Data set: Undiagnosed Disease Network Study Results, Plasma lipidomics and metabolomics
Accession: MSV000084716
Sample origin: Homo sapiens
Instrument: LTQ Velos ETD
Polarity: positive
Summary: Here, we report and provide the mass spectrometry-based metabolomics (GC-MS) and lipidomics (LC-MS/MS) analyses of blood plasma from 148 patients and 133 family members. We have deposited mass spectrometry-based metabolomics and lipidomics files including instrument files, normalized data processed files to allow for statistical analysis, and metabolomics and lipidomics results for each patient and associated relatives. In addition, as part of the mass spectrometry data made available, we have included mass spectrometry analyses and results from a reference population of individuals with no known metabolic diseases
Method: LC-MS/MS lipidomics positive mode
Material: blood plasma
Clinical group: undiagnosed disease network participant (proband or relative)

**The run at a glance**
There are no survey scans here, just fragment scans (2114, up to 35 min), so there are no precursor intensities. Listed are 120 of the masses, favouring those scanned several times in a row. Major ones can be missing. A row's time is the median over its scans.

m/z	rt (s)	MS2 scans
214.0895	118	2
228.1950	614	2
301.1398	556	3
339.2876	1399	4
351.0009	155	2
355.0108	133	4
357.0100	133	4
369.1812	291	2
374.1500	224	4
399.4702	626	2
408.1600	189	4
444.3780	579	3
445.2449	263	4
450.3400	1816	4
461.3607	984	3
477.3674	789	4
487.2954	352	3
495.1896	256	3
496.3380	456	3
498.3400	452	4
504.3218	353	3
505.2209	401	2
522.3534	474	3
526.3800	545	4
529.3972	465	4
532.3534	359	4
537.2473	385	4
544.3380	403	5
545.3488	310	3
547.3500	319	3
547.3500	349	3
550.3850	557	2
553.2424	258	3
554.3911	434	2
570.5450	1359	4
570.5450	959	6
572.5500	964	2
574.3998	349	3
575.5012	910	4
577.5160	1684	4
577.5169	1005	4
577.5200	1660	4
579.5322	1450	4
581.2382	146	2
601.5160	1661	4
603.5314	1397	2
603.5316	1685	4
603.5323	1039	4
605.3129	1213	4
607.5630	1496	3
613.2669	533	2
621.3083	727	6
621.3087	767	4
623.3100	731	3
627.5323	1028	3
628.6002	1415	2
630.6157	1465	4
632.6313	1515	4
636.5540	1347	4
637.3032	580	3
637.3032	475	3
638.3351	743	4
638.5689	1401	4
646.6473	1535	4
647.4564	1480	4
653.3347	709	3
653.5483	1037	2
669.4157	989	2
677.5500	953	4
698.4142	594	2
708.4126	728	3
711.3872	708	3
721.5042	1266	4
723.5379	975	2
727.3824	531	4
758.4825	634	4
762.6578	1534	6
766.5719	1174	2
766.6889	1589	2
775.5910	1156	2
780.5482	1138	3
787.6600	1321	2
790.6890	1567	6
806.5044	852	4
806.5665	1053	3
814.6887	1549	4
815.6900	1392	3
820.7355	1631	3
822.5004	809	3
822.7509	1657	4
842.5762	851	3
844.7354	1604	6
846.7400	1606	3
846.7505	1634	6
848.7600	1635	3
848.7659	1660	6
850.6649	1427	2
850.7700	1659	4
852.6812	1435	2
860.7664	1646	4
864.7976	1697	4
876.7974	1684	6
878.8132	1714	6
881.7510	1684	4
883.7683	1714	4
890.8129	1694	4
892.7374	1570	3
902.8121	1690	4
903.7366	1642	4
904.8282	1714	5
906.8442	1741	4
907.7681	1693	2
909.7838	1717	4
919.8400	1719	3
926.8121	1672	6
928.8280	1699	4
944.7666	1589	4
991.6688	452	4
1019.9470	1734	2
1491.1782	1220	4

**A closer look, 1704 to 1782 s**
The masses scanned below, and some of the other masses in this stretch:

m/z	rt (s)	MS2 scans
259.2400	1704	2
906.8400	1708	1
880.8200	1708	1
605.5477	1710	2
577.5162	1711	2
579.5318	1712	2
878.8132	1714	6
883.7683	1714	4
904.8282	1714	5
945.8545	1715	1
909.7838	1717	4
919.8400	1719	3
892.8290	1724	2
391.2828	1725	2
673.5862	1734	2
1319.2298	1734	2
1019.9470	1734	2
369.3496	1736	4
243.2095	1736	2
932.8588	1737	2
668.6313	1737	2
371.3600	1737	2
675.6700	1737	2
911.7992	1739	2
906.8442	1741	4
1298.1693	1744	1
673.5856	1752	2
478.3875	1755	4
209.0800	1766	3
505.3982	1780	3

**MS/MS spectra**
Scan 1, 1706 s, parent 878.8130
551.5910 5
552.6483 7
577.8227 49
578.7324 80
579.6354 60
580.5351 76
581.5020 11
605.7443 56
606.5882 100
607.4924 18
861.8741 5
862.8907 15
Best ion formula, uncertain: C55H108NO6+.

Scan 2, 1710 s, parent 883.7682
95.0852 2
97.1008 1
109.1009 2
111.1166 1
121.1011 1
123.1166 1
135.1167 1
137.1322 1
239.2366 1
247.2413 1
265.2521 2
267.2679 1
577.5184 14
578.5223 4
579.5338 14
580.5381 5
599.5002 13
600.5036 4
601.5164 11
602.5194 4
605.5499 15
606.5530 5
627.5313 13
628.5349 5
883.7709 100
Likely formula C55H104O6 ([M+Na]+, ion C55H104NaO6+). Likely class: Glycerolipids.
Annotated peaks: 95.0852 C7H11+; 97.1008 C7H13+; 109.1009 C8H13+; 111.1166 C8H15+; 123.1166 C9H15+; 135.1167 C10H15+; 137.1322 C10H17+; 239.2366 C16H31O+; 265.2521 C18H33O+; 267.2679 C18H35O+; 577.5184 C37H69O4+; 579.5338 C37H71O4+; 599.5002 C37H68NaO4+; 605.5499 C39H73O4+; 627.5313 C39H72NaO4+; 883.7709 precursor

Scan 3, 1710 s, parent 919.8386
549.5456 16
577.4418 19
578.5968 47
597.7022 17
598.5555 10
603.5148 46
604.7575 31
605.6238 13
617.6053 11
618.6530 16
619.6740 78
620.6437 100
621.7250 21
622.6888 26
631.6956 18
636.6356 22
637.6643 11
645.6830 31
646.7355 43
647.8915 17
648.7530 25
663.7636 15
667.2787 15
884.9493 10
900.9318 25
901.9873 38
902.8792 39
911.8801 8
Composition C57H111N2O6+; not identified further. This ion alone may not settle the call.

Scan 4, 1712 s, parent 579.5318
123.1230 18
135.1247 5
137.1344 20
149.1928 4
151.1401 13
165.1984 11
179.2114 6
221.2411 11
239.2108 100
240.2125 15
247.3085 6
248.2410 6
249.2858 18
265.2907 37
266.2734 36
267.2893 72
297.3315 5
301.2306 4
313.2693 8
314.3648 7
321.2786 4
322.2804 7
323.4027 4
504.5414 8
Composition C37H71O4+; not identified further. A better scan would help confirm this.

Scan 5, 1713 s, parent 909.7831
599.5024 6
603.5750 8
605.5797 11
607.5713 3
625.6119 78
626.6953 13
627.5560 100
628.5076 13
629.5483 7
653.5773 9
Likely formula C57H106O6 ([M+Na]+, ion C57H106NaO6+). A better scan would help confirm this.
Annotated peaks: 599.5024 C39H67O4+; 625.6119 C40H81O4+; 627.5560 C38H75O6+

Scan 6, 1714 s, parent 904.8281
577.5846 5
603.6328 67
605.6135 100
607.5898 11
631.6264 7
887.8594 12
Comes out with scan 5, and the two masses fit one molecule, C57H106O6, as [M+Na]+ there and [M+NH4]+ here. So this ion is probably C57H110NO6+.

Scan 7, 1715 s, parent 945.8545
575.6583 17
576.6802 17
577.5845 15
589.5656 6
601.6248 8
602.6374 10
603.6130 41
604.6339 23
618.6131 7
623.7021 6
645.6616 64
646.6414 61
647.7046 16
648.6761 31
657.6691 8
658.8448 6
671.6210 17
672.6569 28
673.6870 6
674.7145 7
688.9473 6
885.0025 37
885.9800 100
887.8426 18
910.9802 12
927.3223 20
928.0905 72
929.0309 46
Best ion formula, uncertain: C59H113N2O6+. This ion alone may not settle the call.

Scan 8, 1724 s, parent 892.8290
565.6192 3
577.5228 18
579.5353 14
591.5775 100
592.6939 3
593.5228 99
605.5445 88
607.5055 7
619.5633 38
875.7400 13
triacylglycerol; TG 53:1; C56H106O6; [M+NH4]+.
Annotated peaks: 579.5353 C37H71O4+; 619.5633 C40H75O4+

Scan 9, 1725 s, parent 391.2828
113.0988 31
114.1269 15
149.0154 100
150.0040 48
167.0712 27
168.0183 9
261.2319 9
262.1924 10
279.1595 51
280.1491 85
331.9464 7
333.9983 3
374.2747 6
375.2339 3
Best ion formula, uncertain: C24H39O4+. Some main peaks are unassigned, so the spectrum may be mixed.

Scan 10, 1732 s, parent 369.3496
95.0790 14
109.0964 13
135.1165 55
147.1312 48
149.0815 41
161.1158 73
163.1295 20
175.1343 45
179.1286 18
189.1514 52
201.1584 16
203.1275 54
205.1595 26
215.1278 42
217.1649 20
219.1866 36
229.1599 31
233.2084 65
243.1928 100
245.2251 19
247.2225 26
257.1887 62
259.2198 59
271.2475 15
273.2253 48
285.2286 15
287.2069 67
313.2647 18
Composition C27H45+; not identified further. A better scan would help confirm this. Some main peaks are unassigned, so the spectrum may be mixed.

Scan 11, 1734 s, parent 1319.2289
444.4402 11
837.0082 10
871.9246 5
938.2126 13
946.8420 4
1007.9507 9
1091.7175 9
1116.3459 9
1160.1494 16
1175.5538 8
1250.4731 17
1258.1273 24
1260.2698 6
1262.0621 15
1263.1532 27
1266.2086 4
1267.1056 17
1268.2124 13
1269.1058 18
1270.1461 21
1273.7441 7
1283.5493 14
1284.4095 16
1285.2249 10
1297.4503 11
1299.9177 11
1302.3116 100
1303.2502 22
Best ion formula, uncertain: C90H160NO4+. This ion alone may not settle the call. Some main peaks are unassigned, so the spectrum may be mixed.

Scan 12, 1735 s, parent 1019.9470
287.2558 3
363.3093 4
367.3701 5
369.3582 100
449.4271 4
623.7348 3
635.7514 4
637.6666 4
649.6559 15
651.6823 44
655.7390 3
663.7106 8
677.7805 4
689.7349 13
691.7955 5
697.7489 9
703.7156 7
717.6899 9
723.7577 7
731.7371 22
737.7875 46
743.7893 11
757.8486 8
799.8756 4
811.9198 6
Best ion formula, uncertain: C72H123O2+. A better scan would help confirm this. Some main peaks are unassigned, so the spectrum may be mixed.

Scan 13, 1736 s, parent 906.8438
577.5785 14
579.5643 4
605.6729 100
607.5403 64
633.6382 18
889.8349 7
Best ion formula, uncertain: C57H112NO6+. A better scan would help confirm this.

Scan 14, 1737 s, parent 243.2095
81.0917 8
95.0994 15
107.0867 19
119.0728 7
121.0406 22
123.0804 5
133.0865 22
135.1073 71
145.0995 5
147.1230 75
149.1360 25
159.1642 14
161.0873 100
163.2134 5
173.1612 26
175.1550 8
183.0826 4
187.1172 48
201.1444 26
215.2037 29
Composition C18H27+; not identified further. A better scan would help confirm this. Some main peaks are unassigned, so the spectrum may be mixed.

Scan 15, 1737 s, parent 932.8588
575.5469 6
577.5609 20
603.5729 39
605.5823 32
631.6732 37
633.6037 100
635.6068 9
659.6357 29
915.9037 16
Best ion formula, uncertain: C59H114NO6+. A better scan would help confirm this.
Annotated peaks: 631.6732 C44H87O+

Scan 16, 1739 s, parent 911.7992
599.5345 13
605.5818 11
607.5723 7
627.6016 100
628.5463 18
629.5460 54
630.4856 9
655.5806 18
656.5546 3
Likely formula C57H108O6 ([M+Na]+, ion C57H108NaO6+). A better scan would help confirm this.
Annotated peaks: 599.5345 C38H72NaO3+; 605.5818 C38H78NaO3+; 627.6016 C41H80NaO2+

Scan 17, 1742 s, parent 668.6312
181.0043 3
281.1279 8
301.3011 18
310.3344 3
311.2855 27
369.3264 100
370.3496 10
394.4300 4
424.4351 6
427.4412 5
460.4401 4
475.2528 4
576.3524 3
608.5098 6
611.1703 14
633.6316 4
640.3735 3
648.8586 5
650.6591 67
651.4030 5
Composition C45H82NO2+; not identified further. A better scan would help confirm this. Some main peaks are unassigned, so the spectrum may be mixed.

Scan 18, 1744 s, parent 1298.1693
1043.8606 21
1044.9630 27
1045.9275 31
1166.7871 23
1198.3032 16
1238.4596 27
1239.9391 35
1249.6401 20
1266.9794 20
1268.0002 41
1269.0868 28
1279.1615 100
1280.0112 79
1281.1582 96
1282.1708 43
Best ion formula, uncertain: C90H153O4+. This ion alone may not settle the call.

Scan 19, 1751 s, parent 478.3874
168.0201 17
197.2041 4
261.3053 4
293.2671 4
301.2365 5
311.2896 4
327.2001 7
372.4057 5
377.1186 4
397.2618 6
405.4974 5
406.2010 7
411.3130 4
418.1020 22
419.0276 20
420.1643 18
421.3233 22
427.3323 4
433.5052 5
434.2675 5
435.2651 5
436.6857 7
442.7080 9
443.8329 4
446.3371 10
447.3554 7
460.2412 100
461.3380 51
Best ion formula, uncertain: C29H52NO4+. A better scan would help confirm this. Some main peaks are unassigned, so the spectrum may be mixed.

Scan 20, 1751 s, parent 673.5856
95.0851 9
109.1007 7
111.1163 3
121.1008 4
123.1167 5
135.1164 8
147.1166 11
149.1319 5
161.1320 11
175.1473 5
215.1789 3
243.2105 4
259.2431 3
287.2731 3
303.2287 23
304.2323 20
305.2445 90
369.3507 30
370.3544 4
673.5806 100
Low-mass fragments fit 161.1320 C12H17+, 149.1319 C11H17+, 147.1166 C11H15+, 135.1164 C10H15+, 123.1167 C9H15+, 109.1007 C8H13+, 95.0851 C7H11+. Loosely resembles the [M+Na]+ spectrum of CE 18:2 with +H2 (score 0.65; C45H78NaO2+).

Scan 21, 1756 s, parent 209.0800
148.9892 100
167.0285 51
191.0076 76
Best ion formula, uncertain: C11H13O4+. Some main peaks are unassigned, so the spectrum may be mixed.

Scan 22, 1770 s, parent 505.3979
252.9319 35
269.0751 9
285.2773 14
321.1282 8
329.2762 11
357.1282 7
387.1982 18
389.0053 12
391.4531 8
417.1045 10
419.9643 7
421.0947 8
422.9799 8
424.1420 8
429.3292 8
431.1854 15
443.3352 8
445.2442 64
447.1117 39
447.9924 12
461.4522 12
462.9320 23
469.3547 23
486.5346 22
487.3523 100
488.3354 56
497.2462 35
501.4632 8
Best ion formula, uncertain: C30H53N2O4+. A better scan would help confirm this. Some main peaks are unassigned, so the spectrum may be mixed.

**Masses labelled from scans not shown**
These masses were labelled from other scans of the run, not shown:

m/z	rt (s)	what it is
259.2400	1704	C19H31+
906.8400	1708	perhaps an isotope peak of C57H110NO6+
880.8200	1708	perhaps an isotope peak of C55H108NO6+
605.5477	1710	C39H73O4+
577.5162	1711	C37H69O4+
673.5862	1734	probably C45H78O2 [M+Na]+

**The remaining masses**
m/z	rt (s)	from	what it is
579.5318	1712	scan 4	probably C37H71O4+
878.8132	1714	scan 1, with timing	probably [M+NH4]+ of the molecule that gives 883.7683 (C55H104O6)
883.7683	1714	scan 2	probably C55H104O6 [M+Na]+
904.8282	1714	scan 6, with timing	probably [M+NH4]+ of the molecule that gives 909.7838 (C57H106O6)
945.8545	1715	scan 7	tentatively C59H113N2O6+
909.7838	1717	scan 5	probably C57H106O6 [M+Na]+
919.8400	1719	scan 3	probably C57H111N2O6+
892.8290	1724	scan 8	TG 53:1, C56H106O6 [M+NH4]+
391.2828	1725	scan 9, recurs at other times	tentatively C24H39O4+ (the spectrum may be mixed) (perhaps background, or a peak's tail)
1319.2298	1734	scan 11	tentatively C90H160NO4+ (the spectrum may be mixed)
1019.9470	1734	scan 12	tentatively C72H123O2+ (the spectrum may be mixed)
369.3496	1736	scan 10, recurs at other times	probably C27H45+ (the spectrum may be mixed) (perhaps background, or a peak's tail)
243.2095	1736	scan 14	probably C18H27+ (the spectrum may be mixed)
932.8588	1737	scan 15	tentatively C59H114NO6+
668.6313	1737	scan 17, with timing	probably [M+NH4]+ of the molecule that gives 673.5862 (C45H78O2)
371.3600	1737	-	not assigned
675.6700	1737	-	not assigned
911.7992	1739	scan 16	probably C57H108O6 [M+Na]+
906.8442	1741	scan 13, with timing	probably [M+NH4]+ of the molecule that gives 911.7992 (C57H108O6)
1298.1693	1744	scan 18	tentatively C90H153O4+
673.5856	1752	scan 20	not assigned
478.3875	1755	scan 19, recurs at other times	tentatively C29H52NO4+ (the spectrum may be mixed) (perhaps background, or a peak's tail)
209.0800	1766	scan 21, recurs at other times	tentatively C11H13O4+ (the spectrum may be mixed) (perhaps background, or a peak's tail)
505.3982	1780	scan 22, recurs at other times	tentatively C30H53N2O4+ (the spectrum may be mixed) (perhaps background, or a peak's tail)

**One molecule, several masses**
- At 1714 s, 2 masses probably come from one molecule, C55H104O6: 883.7683 [M+Na]+ and 878.8132 [M+NH4]+.
- At 1717 s, 2 masses probably come from one molecule, C57H106O6: 909.7838 [M+Na]+ and 904.8282 [M+NH4]+.
- At 1734 s, 2 masses probably come from one molecule, C45H78O2: 673.5862 [M+Na]+ and 668.6313 [M+NH4]+.
- At 1739 s, 2 masses probably come from one molecule, C57H108O6: 911.7992 [M+Na]+ and 906.8442 [M+NH4]+.